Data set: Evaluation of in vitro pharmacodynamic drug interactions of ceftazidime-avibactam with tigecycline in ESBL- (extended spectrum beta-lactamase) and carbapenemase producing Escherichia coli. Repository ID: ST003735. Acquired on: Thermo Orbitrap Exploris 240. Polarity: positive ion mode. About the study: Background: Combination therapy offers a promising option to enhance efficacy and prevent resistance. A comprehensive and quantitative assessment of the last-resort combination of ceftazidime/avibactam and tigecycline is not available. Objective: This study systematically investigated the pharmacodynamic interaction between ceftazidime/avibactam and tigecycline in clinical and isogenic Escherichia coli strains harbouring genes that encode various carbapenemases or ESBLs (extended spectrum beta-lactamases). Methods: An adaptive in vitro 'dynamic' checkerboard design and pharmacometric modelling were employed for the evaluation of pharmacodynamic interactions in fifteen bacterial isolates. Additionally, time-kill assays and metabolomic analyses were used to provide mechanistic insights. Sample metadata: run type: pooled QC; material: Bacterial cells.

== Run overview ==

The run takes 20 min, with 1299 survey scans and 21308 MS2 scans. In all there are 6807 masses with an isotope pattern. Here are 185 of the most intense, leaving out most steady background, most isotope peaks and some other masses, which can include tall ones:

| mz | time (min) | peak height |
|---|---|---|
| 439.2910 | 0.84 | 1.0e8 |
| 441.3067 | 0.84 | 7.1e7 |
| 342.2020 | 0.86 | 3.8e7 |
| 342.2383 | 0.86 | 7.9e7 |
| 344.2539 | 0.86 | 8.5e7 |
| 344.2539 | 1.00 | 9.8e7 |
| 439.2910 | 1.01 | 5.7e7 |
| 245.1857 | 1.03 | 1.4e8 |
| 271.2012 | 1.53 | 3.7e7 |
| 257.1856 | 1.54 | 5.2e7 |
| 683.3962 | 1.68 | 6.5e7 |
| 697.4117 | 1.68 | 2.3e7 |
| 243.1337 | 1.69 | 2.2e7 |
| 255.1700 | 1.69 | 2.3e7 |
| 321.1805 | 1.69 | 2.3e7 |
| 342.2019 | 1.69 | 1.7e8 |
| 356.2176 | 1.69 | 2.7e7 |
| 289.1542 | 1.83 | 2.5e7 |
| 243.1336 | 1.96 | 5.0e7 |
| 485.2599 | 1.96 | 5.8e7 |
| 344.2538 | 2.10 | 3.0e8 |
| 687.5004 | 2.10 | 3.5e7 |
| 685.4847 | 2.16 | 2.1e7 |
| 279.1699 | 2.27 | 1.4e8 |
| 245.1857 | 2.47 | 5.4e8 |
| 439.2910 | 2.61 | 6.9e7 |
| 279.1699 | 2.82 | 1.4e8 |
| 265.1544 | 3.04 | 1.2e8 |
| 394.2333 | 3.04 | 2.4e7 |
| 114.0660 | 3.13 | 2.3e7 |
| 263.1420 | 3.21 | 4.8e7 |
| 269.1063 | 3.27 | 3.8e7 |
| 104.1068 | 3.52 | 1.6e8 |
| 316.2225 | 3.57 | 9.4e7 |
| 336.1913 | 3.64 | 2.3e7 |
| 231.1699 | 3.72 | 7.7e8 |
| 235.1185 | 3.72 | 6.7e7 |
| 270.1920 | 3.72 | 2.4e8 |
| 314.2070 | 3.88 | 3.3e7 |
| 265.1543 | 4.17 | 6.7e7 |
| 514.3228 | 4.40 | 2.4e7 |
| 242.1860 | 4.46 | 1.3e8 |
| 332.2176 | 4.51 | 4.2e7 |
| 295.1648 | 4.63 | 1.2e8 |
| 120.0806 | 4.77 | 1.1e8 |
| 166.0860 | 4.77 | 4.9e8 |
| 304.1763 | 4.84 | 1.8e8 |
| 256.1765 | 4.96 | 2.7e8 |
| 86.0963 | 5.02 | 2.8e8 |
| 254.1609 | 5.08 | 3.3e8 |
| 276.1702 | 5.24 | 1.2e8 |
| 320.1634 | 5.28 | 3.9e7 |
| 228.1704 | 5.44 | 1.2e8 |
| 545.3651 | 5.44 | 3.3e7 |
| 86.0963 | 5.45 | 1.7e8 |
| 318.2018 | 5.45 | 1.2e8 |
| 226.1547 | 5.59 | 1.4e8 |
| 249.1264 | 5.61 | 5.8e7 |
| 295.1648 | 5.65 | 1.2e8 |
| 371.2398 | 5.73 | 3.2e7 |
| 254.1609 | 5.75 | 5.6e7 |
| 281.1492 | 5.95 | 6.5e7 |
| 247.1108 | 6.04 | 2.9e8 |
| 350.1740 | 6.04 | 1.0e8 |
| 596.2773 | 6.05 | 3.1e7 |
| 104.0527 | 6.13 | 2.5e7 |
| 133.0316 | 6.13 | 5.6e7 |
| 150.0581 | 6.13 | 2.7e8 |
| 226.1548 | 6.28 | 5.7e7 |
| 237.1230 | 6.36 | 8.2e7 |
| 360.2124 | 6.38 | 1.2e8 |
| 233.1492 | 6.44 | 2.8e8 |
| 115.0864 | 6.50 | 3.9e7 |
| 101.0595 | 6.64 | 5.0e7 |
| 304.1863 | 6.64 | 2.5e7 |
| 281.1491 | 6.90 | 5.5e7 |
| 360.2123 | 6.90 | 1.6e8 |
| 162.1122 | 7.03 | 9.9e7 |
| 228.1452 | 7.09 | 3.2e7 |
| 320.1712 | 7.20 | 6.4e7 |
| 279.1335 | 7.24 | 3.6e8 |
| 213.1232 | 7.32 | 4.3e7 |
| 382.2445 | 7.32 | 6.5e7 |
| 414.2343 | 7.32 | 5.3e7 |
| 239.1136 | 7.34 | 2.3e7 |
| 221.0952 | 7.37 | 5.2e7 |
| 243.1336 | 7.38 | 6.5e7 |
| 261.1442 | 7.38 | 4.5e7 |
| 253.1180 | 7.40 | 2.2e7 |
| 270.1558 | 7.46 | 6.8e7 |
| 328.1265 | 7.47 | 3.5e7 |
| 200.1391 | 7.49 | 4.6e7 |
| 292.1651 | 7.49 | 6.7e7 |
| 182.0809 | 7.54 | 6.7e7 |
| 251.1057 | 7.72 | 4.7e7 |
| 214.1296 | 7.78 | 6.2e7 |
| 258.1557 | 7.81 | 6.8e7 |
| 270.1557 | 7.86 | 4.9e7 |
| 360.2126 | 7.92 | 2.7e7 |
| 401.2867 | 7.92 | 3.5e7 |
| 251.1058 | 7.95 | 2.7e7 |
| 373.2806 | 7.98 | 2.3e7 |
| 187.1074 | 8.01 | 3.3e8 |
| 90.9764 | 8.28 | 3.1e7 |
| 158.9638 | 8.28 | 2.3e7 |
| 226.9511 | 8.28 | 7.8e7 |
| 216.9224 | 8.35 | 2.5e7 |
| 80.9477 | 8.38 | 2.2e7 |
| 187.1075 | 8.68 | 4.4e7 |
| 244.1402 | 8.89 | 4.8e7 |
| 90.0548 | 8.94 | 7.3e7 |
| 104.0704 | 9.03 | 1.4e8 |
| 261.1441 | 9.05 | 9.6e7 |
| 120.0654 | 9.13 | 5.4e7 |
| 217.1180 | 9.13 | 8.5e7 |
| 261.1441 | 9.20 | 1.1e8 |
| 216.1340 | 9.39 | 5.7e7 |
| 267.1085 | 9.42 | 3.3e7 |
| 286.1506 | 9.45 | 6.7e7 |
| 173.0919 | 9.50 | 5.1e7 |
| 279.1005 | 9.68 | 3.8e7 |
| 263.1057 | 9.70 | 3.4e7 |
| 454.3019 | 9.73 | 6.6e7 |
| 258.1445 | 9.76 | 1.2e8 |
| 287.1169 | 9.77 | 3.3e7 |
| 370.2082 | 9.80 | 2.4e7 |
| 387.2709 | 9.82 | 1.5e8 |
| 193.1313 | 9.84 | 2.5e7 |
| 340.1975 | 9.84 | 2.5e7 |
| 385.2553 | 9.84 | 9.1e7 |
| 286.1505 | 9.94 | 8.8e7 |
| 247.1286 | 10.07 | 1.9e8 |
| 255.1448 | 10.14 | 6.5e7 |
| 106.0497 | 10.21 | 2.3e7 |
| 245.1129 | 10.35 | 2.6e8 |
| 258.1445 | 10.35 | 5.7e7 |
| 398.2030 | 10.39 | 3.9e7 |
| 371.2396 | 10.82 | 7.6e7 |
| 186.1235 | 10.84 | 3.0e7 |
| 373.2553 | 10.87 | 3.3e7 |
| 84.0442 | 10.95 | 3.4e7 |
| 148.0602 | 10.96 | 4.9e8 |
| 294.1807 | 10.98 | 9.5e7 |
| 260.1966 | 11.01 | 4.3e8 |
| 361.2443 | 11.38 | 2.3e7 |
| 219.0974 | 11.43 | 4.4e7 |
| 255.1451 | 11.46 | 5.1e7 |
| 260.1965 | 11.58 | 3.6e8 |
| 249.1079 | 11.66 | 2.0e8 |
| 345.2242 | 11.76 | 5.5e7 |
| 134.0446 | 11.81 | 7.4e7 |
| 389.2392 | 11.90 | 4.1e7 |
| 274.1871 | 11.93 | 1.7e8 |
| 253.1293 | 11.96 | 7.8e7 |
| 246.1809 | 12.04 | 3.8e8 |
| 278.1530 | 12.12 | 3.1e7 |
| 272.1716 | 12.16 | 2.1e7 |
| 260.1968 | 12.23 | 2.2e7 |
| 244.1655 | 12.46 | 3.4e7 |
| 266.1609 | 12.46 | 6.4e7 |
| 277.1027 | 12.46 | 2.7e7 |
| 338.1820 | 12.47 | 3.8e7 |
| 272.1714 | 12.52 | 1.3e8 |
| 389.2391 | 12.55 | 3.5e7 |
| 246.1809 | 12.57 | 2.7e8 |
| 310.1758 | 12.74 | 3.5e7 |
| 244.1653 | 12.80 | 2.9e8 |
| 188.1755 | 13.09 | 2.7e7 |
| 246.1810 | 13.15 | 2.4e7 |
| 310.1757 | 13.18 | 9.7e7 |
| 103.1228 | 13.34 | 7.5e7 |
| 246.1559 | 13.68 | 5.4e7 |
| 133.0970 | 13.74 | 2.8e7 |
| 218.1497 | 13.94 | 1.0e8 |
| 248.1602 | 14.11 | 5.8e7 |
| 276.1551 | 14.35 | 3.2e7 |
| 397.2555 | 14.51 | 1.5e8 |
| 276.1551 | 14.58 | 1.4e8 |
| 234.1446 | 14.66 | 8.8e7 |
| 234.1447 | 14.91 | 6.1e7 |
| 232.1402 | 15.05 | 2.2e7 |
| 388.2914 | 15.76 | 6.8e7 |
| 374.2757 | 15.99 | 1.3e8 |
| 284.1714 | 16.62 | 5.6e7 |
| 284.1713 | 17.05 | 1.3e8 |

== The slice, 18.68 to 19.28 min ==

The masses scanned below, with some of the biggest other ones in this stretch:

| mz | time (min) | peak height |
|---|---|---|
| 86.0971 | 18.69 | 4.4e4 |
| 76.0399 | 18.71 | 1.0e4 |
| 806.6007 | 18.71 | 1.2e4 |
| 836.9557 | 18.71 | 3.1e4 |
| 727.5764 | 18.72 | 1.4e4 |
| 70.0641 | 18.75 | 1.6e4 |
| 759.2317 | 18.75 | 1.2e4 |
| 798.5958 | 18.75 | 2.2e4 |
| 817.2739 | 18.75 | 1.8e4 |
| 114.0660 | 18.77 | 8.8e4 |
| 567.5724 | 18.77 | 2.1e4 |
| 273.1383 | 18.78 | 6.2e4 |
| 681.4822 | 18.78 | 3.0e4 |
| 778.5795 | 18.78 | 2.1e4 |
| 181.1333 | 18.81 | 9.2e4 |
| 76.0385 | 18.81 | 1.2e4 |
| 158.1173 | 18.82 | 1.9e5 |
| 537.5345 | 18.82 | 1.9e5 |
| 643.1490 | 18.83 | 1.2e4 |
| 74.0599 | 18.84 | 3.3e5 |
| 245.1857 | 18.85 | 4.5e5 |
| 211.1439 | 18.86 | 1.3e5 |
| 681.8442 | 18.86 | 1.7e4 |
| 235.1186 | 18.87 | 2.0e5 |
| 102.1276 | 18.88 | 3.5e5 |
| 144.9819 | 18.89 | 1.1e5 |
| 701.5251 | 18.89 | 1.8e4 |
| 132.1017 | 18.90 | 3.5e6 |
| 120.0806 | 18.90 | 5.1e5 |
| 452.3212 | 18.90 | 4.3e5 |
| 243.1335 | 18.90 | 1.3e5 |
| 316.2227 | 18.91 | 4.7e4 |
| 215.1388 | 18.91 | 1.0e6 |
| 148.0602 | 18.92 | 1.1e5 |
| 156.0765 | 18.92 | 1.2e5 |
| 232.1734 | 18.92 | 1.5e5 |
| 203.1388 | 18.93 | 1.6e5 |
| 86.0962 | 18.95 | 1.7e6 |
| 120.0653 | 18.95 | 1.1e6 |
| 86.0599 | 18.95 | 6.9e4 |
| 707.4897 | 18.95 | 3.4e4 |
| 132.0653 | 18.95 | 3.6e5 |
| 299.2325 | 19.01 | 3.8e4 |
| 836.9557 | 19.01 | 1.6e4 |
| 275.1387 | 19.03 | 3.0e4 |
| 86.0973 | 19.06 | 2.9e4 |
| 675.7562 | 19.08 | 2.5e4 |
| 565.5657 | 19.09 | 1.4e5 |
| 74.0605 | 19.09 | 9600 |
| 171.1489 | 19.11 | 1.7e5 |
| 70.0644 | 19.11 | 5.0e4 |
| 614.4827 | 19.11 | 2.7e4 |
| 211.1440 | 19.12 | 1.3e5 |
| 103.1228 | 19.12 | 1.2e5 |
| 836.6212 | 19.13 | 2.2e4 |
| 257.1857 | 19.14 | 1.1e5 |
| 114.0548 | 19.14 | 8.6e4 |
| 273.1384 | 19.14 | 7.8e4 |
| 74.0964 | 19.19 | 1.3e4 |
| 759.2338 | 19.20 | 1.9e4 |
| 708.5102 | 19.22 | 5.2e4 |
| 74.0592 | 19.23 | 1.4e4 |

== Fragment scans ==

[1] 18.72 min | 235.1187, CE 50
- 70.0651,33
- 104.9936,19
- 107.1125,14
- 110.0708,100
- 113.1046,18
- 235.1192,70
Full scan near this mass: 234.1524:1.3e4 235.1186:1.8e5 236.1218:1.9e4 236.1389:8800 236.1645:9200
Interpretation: Likely Cyclo(his-pro), O=C1C(Cc2cnc[nH]2)N=C(O)C2CCCN12 (C11H14N4O2, [M+H]+). Confidence 0.76. Likely class: Carboxylic acids and derivatives.
Peaks: 70.0651 = C4H8N+ pyrrolinium (proline/pyrrolidine immonium) | 110.0708 = C5H8N3+ histidine immonium | 235.1192 = C11H15N4O2+ precursor
Ranked candidates for C11H14N4O2 [M+H]+: Cyclo(his-pro), O=C1C(Cc2cnc[nH]2)N=C(O)C2CCCN12: 0.76 | something else: 0.24

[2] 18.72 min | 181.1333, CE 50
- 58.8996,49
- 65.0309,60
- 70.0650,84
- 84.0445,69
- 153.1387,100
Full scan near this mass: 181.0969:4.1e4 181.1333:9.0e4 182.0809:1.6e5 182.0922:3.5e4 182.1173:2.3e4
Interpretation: Likely formula C10H16N2O ([M+H]+, ion C10H17N2O+). Confidence 0.72.
Peaks: 70.0650 = C4H8N+ | 84.0445 = C4H6NO+ (C6H11N lost) | 153.1387 = C9H17N2+ (CO lost)
Ranked candidates for C10H16N2O [M+H]+: Smipine, O=CN1CCCCC1C1=NCCC1: 0.20 | 4-cyclopropyl-1,4-diazabicyclo[3.3.1]nonan-2-one, O=C1CN(C2CC2)C2CCCN1C2: 0.04 | something else: 0.76

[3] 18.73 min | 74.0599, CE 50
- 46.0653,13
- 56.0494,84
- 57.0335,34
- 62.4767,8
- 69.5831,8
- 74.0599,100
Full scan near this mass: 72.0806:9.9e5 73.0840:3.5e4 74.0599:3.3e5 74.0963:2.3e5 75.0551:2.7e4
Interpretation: Likely formula C3H7NO ([M+H]+, ion C3H8NO+). Confidence 0.89.
Peaks: 46.0653 = C2H8N+ (CO lost) | 56.0494 = C3H6N+ (H2O lost) | 57.0335 = C3H5O+ (NH3 lost) | 74.0599 = C3H8NO+ precursor
Ranked candidates for C3H7NO [M+H]+: Aminoacetone, CC(=O)CN: 0.39 | Propanamide, CCC(N)=O: 0.09 | 2-aminoprop-2-en-1-ol, C=C(N)CO: 0.03 | something else: 0.49

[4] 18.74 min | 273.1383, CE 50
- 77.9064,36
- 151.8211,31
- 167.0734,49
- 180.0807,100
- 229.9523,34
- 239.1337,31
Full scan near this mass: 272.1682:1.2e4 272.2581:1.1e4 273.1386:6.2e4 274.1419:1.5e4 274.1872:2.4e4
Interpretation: Likely formula C19H16N2 ([M+H]+, ion C19H17N2+). This scan alone may not settle the call. Confidence 0.82.
Peaks: 167.0734 = C12H9N+• | 180.0807 = C13H10N+ (C6H7N lost)
Ranked candidates for C19H16N2 [M+H]+: 9-(2-pyridin-2-ylethyl)carbazole, c1ccc(CCn2c3ccccc3c3ccccc32)nc1: 0.27 | 9-(2-pyridin-4-ylethyl)carbazole, c1ccc2c(c1)c1ccccc1n2CCc1ccncc1: 0.16 | 3-(carbazol-9-ylmethyl)aniline, Nc1cccc(Cn2c3ccccc3c3ccccc32)c1: 0.05 | something else: 0.52

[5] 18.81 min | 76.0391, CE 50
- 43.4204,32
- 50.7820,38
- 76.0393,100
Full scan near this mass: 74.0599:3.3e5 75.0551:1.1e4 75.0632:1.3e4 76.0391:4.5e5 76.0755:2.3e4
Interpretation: Tentative composition C2H6NO2+. This scan alone may not settle the call.

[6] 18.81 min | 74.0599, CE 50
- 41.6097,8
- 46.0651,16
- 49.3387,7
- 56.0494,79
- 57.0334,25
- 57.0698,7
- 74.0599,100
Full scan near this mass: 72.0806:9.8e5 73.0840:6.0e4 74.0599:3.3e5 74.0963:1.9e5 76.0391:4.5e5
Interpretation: Likely formula C3H7NO ([M+H]+, ion C3H8NO+). Confidence 0.89.
Peaks: 46.0651 = C2H8N+ (CO lost) | 56.0494 = C3H6N+ (H2O lost) | 57.0334 = C3H5O+ (NH3 lost) | 74.0599 = C3H8NO+ precursor
Ranked candidates for C3H7NO [M+H]+: Aminoacetone, CC(=O)CN: 0.39 | Propanamide, CCC(N)=O: 0.09 | 2-aminoprop-2-en-1-ol, C=C(N)CO: 0.03 | something else: 0.49

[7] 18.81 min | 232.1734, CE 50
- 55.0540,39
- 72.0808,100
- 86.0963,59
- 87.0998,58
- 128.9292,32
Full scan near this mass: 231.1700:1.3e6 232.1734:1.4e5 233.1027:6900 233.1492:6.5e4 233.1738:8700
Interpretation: [M+H]+ of C11H22N2O3; a weak lead is ValylIsoleucine, CCC(C)C(NC(=O)C(N)C(C)C)C(=O)O or something close to it. Confidence 0.51. Likely class: Carboxylic acids and derivatives. What was isolated is the M+1 isotope of that ion.

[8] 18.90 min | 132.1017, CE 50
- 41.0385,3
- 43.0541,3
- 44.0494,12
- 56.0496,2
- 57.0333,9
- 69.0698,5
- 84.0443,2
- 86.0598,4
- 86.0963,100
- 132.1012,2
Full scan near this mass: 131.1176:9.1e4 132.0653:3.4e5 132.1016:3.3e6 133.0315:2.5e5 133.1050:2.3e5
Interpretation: Tentative: Leucine (C6H13NO2, [M+H]+), CC(C)CC(N)C(=O)O, or a close isomer. The spectrum does not separate it from Norleucine (CCCCC(N)C(=O)O). (Carboxylic acids and derivatives).
Peaks: 41.0385 = C3H5+ (C3H9NO2 lost) | 43.0541 = C3H7+ (C3H7NO2 lost) | 44.0494 = C2H6N+ (C4H8O2 lost) | 69.0698 = C5H9+ (CH5NO2 lost) | 86.0963 = C5H12N+ (CH2O2 lost) | 132.1012 = C6H14NO2+ precursor

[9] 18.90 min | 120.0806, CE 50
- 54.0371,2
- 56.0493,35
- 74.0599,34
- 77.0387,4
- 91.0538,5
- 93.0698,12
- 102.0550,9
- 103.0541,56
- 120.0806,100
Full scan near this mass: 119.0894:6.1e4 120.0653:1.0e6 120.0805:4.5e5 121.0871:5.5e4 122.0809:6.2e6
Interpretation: The ion is C8H10N+. May be an in-source fragment. Confidence 1.00.
Peaks: 56.0493 = C3H6N+ (C5H4 lost) | 77.0387 = C6H5+ (C2H5N lost) | 91.0538 = C7H7+ (CH3N lost) | 93.0698 = C7H9+ (HCN lost) | 103.0541 = C8H7+ (NH3 lost) | 120.0806 = C8H10N+ precursor

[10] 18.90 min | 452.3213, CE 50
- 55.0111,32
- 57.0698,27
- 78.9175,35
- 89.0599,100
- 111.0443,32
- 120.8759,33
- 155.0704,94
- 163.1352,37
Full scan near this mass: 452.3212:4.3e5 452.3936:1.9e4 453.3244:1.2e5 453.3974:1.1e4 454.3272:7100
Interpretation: The ion is C22H46NO8+. Confidence 0.99.
Peaks: 57.0698 = C4H9+ | 89.0599 = C4H9O2+ | 111.0443 = C6H7O2+ | 155.0704 = C8H11O3+ | 163.1352 = C11H17N+•

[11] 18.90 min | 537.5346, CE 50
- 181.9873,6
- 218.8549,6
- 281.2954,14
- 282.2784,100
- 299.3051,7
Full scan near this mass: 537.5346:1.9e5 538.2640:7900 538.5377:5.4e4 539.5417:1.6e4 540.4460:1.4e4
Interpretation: Likely formula C34H68N2O2 ([M+H]+, ion C34H69N2O2+). Confidence 0.99. Likely class: Fatty Acyls.
Peaks: 281.2954 = C18H37N2+ | 282.2784 = C18H36NO+ | 299.3051 = C18H39N2O+
Ranked candidates for C34H68N2O2 [M+H]+: N-[2-(hexadecanoylamino)ethyl]hexadecanamide, CCCCCCCCCCCCCCCC(=O)NCCNC(=O)CCCCCCCCCCCCCCC: 0.59 | something else: 0.41

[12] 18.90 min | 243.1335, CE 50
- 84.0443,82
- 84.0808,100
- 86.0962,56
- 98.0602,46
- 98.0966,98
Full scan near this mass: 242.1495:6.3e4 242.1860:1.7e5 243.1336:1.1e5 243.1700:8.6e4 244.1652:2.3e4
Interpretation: The ion is C11H19N2O4+. Confidence 0.99.
Peaks: 84.0443 = C4H6NO+ | 84.0808 = C5H10N+ | 86.0962 = C5H12N+ | 98.0602 = C5H8NO+ | 98.0966 = C6H12N+

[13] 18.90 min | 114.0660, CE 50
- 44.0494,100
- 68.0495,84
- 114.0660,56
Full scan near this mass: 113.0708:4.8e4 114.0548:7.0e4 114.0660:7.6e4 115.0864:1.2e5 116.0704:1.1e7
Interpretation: Tentatively Creatinine, CN1CC(=O)NC1=N (C4H7N3O, [M+H]+). Confidence 0.51. The spectrum may be mixed.
Peaks: 44.0494 = C2H6N+ (C2H2N2O lost) | 114.0660 = C4H8N3O+ precursor
Ranked candidates for C4H7N3O [M+H]+: Creatinine, CN1CC(=O)NC1=N: 0.51 | something else: 0.49

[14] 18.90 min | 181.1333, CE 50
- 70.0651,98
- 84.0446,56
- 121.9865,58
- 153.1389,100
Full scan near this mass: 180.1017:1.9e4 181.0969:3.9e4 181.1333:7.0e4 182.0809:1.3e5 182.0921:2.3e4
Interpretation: Likely formula C10H16N2O ([M+H]+, ion C10H17N2O+). Confidence 0.78.
Peaks: 70.0651 = C4H8N+ | 84.0446 = C4H6NO+ (C6H11N lost) | 153.1389 = C9H17N2+ (CO lost)
Ranked candidates for C10H16N2O [M+H]+: Smipine, O=CN1CCCCC1C1=NCCC1: 0.21 | 2-(3,4-dihydro-2H-pyrrol-4-yl)piperidine-1-carbaldehyde, O=CN1CCCCC1C1C=NCC1: 0.06 | something else: 0.73

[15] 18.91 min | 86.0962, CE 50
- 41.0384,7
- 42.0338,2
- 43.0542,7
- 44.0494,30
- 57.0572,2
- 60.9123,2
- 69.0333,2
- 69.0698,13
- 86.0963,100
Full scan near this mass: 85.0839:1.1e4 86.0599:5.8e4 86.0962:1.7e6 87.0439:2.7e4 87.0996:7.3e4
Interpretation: The ion is C5H12N+. Confidence 1.00.
Peaks: 41.0384 = C3H5+ (C2H7N lost) | 42.0338 = C2H4N+ (C3H8 lost) | 43.0542 = C3H7+ (C2H5N lost) | 44.0494 = C2H6N+ (C3H6 lost) | 69.0698 = C5H9+ (NH3 lost) | 86.0963 = C5H12N+ precursor

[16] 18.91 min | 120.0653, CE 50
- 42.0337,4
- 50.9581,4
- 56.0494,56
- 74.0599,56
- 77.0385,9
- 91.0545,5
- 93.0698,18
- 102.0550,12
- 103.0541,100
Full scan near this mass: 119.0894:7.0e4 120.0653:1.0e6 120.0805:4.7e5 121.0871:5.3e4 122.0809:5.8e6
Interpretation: The ion is C4H10NO3+. Confidence 1.00. Likely class: Carboxylic acids and derivatives.
Peaks: 42.0337 = C2H4N+ (C2H6O3 lost) | 56.0494 = C3H6N+ (CH2O2 + H2O lost) | 74.0599 = C3H8NO+ (CH2O2 lost) | 102.0550 = C4H8NO2+ (H2O lost)

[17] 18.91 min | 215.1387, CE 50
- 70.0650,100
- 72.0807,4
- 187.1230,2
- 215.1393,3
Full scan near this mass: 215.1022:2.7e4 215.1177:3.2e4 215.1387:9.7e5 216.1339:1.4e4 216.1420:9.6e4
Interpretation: Likely formula C10H18N2O3 ([M+H]+, ion C10H19N2O3+). Confidence 0.99. Likely class: Carboxylic acids and derivatives.
Peaks: 70.0650 = C4H8N+ | 215.1393 = C10H19N2O3+ precursor
Ranked candidates for C10H18N2O3 [M+H]+: H-Pro-Val-OH, CC(C)C(NC(=O)C1CCCN1)C(=O)O: 0.41 | something else: 0.59

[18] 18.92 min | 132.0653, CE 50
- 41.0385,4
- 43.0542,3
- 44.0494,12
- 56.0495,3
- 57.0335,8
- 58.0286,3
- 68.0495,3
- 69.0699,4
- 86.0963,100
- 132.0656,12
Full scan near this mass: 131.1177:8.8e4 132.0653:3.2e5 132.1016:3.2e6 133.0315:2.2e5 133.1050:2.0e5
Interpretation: The ion is C5H10NO3+. Some main peaks are unassigned, so the spectrum may be mixed. The spectrum may be mixed.

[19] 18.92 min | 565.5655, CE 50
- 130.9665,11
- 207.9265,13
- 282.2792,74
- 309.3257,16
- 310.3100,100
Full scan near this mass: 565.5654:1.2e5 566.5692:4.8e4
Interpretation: The ion is C36H73N2O2+. Confidence 0.94.
Peaks: 282.2792 = C18H36NO+ | 309.3257 = C20H41N2+ | 310.3100 = C20H40NO+
Ranked candidates for C36H72N2O2 [M+H]+: N-[2-(hexadecanoylamino)ethyl]octadecanamide, CCCCCCCCCCCCCCCCCC(=O)NCCNC(=O)CCCCCCCCCCCCCCC: 0.37 | N-[4-(hexadecanoylamino)butyl]hexadecanamide, CCCCCCCCCCCCCCCC(=O)NCCCCNC(=O)CCCCCCCCCCCCCCC: 0.06 | something else: 0.57

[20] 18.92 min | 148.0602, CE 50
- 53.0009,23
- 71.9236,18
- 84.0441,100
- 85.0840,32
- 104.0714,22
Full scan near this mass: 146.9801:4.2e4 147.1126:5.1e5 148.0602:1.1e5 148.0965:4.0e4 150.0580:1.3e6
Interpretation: Likely formula C5H9NO4 ([M+H]+, ion C5H10NO4+). Confidence 0.83.
Peaks: 84.0441 = C4H6NO+ (CH2O2 + H2O lost) | 104.0714 = C4H10NO2+ (CO2 lost)
Ranked candidates for C5H9NO4 [M+H]+: glutamic acid, NC(CCC(=O)O)C(=O)O: 0.46 | 4-Hydroxyglutamate semialdehyde, NC(CC(O)C=O)C(=O)O: 0.04 | CC1(O)C(O)=NC(O)C1O (in silico): 0.03 | something else: 0.47

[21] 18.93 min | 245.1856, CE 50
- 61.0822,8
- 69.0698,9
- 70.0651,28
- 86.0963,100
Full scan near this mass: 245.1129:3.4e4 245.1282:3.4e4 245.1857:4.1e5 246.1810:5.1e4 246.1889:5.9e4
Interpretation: [M+H]+ of C12H24N2O3; a weak lead is H-Leu-Ile-OH, CCC(C)C(NC(=O)C(N)CC(C)C)C(=O)O or something close to it. Confidence 0.58. Likely class: Carboxylic acids and derivatives.
Peaks: 69.0698 = C5H9+ | 70.0651 = C4H8N+ | 86.0963 = C5H12N+

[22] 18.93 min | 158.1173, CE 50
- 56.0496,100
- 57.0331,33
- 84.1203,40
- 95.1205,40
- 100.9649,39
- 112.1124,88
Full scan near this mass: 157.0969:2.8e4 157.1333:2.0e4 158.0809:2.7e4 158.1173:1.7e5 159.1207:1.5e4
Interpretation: Likely formula C8H15NO2 ([M+H]+, ion C8H16NO2+). Confidence 0.77. Likely class: Carboxylic acids and derivatives.
Peaks: 56.0496 = C3H6N+ | 57.0331 = C3H5O+ | 112.1124 = C7H14N+ (CH2O2 lost)

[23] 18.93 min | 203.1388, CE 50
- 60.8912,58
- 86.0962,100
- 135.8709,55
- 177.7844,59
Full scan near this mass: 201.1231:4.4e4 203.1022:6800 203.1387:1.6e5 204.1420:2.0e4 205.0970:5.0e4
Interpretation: Tentative composition C9H19N2O3+. Some main peaks are unassigned, so the spectrum may be mixed.

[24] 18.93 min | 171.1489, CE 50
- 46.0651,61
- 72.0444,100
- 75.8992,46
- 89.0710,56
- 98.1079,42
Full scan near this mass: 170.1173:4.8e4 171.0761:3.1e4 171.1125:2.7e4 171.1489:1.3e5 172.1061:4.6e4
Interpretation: Likely formula C9H18N2O ([M+H]+, ion C9H19N2O+). Confidence 0.79. Likely class: Organic carbonic acids and derivatives.
Peaks: 46.0651 = C2H8N+ | 72.0444 = C3H6NO+ (C6H13N lost) | 89.0710 = C3H9N2O+ (C6H10 lost)
Ranked candidates for C9H18N2O [M+H]+: 3-Cyclohexyl-1,1-dimethylurea, CN(C)C(=O)NC1CCCCC1: 0.15 | something else: 0.85

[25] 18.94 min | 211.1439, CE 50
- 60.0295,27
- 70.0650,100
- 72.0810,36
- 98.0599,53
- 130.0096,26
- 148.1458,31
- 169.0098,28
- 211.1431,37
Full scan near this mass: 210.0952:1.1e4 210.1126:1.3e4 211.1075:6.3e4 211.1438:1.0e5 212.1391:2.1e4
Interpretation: Likely formula C11H18N2O2 ([M+H]+, ion C11H19N2O2+). Confidence 0.89. Likely class: Carboxylic acids and derivatives.
Peaks: 70.0650 = C4H8N+ | 72.0810 = C4H10N+ | 98.0599 = C5H8NO+ | 211.1431 = C11H19N2O2+ precursor

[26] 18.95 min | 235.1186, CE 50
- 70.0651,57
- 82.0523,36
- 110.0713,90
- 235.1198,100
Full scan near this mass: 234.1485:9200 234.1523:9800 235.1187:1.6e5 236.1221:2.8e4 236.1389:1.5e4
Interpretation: Likely Cyclo(his-pro), O=C1C(Cc2cnc[nH]2)N=C(O)C2CCCN12 (C11H14N4O2, [M+H]+). Confidence 0.85. Likely class: Carboxylic acids and derivatives.
Peaks: 70.0651 = C4H8N+ pyrrolinium (proline/pyrrolidine immonium) | 110.0713 = C5H8N3+ histidine immonium | 235.1198 = C11H15N4O2+ precursor
Ranked candidates for C11H14N4O2 [M+H]+: Cyclo(his-pro), O=C1C(Cc2cnc[nH]2)N=C(O)C2CCCN12: 0.85 | something else: 0.15

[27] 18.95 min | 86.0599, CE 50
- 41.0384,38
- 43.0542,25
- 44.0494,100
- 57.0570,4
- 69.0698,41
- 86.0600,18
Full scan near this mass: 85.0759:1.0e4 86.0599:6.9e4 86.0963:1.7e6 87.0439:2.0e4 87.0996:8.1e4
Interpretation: Likely formula C4H7NO ([M+H]+, ion C4H8NO+). Confidence 0.89. The spectrum may be mixed.
Peaks: 41.0384 = C3H5+ (CH3NO lost) | 43.0542 = C3H7+ (HNCO lost) | 44.0494 = C2H6N+ (C2H2O lost) | 86.0600 = C4H8NO+ precursor
Ranked candidates for C4H7NO [M+H]+: pyrrolidin-3-one, O=C1CCNC1: 0.10 | 2-methylazetidin-3-one, CC1NCC1=O: 0.03 | something else: 0.87

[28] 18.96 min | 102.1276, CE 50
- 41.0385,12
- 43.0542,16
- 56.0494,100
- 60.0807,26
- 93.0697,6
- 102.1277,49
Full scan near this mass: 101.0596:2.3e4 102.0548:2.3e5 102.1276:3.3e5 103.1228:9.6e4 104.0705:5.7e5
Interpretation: The ion is C6H16N+.

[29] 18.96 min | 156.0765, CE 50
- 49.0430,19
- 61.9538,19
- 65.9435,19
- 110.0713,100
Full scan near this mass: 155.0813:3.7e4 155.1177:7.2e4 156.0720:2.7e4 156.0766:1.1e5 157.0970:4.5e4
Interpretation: Likely formula C6H9N3O2 ([M+H]+, ion C6H10N3O2+). Confidence 0.84.
Peaks: 110.0713 = C5H8N3+ (CH2O2 lost)
Ranked candidates for C6H9N3O2 [M+H]+: histidine, NC(Cc1c[nH]cn1)C(=O)O: 0.37 | something else: 0.63

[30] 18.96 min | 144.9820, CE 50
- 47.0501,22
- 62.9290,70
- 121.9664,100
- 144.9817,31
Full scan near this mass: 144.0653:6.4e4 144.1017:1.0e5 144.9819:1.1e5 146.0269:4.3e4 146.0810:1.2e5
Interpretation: Likely inorganic or metal-containing ion. This scan alone may not settle the call. Confidence 0.78.

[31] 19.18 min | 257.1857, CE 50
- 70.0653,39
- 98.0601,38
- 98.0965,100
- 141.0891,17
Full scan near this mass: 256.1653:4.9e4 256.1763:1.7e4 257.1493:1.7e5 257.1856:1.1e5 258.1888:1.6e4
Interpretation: Tentative composition C13H25N2O3+. Confidence 0.83. The spectrum may be mixed.
Peaks: 70.0653 = C4H8N+ | 98.0601 = C5H8NO+ | 98.0965 = C6H12N+

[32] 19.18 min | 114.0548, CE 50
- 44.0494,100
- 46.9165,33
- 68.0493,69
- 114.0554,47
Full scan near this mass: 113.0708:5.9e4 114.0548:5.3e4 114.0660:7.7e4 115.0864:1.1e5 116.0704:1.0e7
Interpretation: Likely formula C5H7NO2 ([M+H]+, ion C5H8NO2+). Confidence 0.83. The spectrum may be mixed.
Peaks: 44.0494 = C2H6N+ (C3H2O2 lost) | 68.0493 = C4H6N+ (CH2O2 lost) | 114.0554 = C5H8NO2+ precursor
Ranked candidates for C5H7NO2 [M+H]+: 1-Pyrroline-5-carboxylic acid, O=C(O)C1CCC=N1: 0.27 | 2,5-Dihydro-1H-pyrrole-2-carboxylic acid, O=C(O)C1C=CCN1: 0.03 | something else: 0.70

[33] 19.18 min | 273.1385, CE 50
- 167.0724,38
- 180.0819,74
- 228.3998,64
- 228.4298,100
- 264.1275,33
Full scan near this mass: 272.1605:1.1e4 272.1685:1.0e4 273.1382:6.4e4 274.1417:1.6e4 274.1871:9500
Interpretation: Tentative composition C19H17N2+. This scan alone may not settle the call. Some main peaks are unassigned, so the spectrum may be mixed.

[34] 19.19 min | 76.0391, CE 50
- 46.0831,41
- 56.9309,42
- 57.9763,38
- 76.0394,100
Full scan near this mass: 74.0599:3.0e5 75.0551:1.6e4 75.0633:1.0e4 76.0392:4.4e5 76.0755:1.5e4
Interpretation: Tentative composition C2H6NO2+. This scan alone may not settle the call. Some main peaks are unassigned, so the spectrum may be mixed.

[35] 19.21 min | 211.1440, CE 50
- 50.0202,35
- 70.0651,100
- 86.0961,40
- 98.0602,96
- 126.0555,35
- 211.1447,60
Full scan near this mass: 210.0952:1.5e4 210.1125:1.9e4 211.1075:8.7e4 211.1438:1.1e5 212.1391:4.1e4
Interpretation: Likely formula C11H18N2O2 ([M+H]+, ion C11H19N2O2+). Confidence 0.86. Likely class: Carboxylic acids and derivatives.
Peaks: 70.0651 = C4H8N+ | 86.0961 = C5H12N+ | 98.0602 = C5H8NO+ | 126.0555 = C6H8NO2+ (C5H11N lost) | 211.1447 = C11H19N2O2+ precursor

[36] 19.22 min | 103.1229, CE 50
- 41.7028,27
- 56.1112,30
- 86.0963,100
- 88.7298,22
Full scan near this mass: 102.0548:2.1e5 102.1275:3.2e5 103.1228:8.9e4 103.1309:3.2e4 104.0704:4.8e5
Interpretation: Likely Cadaverine, NCCCCCN (C5H14N2, [M+H]+). This scan alone may not settle the call. Confidence 0.85.
Peaks: 86.0963 = C5H12N+ (NH3 lost)
Ranked candidates for C5H14N2 [M+H]+: Cadaverine, NCCCCCN: 0.85 | something else: 0.15

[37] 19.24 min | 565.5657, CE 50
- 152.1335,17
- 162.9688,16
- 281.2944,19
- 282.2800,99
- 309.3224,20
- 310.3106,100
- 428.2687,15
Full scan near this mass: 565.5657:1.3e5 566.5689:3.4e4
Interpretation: Likely formula C36H72N2O2 ([M+H]+, ion C36H73N2O2+).

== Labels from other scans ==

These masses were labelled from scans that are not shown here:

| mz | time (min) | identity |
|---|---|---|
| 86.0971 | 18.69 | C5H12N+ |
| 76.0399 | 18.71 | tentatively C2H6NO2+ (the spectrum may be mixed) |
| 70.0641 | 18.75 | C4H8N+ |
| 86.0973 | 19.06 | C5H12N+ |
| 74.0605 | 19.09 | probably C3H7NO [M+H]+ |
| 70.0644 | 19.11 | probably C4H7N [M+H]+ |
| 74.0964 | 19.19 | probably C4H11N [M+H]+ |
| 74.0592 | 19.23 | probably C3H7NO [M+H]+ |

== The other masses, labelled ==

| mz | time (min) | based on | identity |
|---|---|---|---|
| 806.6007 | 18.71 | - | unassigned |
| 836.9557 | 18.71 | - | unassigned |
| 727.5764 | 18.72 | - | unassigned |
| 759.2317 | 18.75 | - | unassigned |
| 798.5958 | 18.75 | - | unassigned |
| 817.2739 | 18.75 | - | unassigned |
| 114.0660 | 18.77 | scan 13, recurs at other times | tentatively Creatinine, C4H7N3O [M+H]+ (the spectrum may be mixed) (perhaps background, or a peak's tail) |
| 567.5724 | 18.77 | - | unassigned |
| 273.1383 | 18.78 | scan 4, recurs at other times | probably C19H16N2 [M+H]+ (perhaps background, or a peak's tail) |
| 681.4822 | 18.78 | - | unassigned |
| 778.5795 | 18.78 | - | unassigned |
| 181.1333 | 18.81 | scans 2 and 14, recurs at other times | probably C10H16N2O [M+H]+ (perhaps background, or a peak's tail) |
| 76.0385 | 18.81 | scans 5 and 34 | tentatively C2H6NO2+ |
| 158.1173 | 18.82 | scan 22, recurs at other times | probably C8H15NO2 [M+H]+ (perhaps background, or a peak's tail) |
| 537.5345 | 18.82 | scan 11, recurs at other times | probably C34H68N2O2 [M+H]+ (perhaps background, or a peak's tail) |
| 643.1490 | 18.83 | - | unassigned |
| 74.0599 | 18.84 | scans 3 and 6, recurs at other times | probably C3H7NO [M+H]+ (perhaps background, or a peak's tail) |
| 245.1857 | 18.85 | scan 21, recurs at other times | tentatively H-Leu-Ile-OH or an isomer, C12H24N2O3 [M+H]+ (perhaps background, or a peak's tail) |
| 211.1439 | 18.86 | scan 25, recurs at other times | probably C11H18N2O2 [M+H]+ (perhaps background, or a peak's tail) |
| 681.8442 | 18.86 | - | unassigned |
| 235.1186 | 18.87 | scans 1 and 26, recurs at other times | likely Cyclo(his-pro), C11H14N4O2 [M+H]+ (perhaps background, or a peak's tail) |
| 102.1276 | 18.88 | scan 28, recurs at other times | probably C6H16N+ (perhaps background, or a peak's tail) |
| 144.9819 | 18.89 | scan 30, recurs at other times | probably an inorganic or metal-containing ion (perhaps background, or a peak's tail) |
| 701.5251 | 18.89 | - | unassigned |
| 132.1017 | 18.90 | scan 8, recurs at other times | tentatively Leucine or an isomer, C6H13NO2 [M+H]+ (perhaps background, or a peak's tail) |
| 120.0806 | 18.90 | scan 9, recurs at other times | C8H10N+ (perhaps background, or a peak's tail) |
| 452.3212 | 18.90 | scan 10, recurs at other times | C22H46NO8+ (perhaps background, or a peak's tail) |
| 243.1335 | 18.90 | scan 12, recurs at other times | C11H19N2O4+ (perhaps background, or a peak's tail) |
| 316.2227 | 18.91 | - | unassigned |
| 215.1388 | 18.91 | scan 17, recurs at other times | probably C10H18N2O3 [M+H]+ (perhaps background, or a peak's tail) |
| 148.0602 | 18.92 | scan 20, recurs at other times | probably C5H9NO4 [M+H]+ (perhaps background, or a peak's tail) |
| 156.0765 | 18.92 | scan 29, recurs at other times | probably C6H9N3O2 [M+H]+ (perhaps background, or a peak's tail) |
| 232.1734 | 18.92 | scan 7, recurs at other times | perhaps an isotope peak of C11H23N2O3+ (perhaps background, or a peak's tail) |
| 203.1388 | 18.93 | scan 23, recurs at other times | tentatively C9H19N2O3+ (the spectrum may be mixed) (perhaps background, or a peak's tail) |
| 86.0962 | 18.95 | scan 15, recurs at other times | C5H12N+ (perhaps background, or a peak's tail) |
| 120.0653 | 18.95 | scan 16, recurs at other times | C4H10NO3+ (perhaps background, or a peak's tail) |
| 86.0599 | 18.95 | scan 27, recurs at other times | probably C4H7NO [M+H]+ (the spectrum may be mixed) (perhaps background, or a peak's tail) |
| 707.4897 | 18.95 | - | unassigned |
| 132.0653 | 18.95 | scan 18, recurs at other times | probably C5H10NO3+ (the spectrum may be mixed) (perhaps background, or a peak's tail) |
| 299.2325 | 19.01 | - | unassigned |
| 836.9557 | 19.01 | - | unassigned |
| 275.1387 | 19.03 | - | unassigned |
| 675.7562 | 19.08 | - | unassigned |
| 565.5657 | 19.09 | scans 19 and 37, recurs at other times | probably C36H72N2O2 [M+H]+ (perhaps background, or a peak's tail) |
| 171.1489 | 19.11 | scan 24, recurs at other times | probably C9H18N2O [M+H]+ (perhaps background, or a peak's tail) |
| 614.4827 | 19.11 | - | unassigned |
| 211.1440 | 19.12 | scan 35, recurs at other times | probably C11H18N2O2 [M+H]+ (perhaps background, or a peak's tail) |
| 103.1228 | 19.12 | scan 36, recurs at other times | likely Cadaverine, C5H14N2 [M+H]+ (perhaps background, or a peak's tail) |
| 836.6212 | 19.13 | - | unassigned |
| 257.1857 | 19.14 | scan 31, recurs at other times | tentatively C13H25N2O3+ (the spectrum may be mixed) (perhaps background, or a peak's tail) |
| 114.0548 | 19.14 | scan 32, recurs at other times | probably C5H7NO2 [M+H]+ (the spectrum may be mixed) (perhaps background, or a peak's tail) |
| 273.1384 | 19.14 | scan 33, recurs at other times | tentatively C19H17N2+ (the spectrum may be mixed) (perhaps background, or a peak's tail) |
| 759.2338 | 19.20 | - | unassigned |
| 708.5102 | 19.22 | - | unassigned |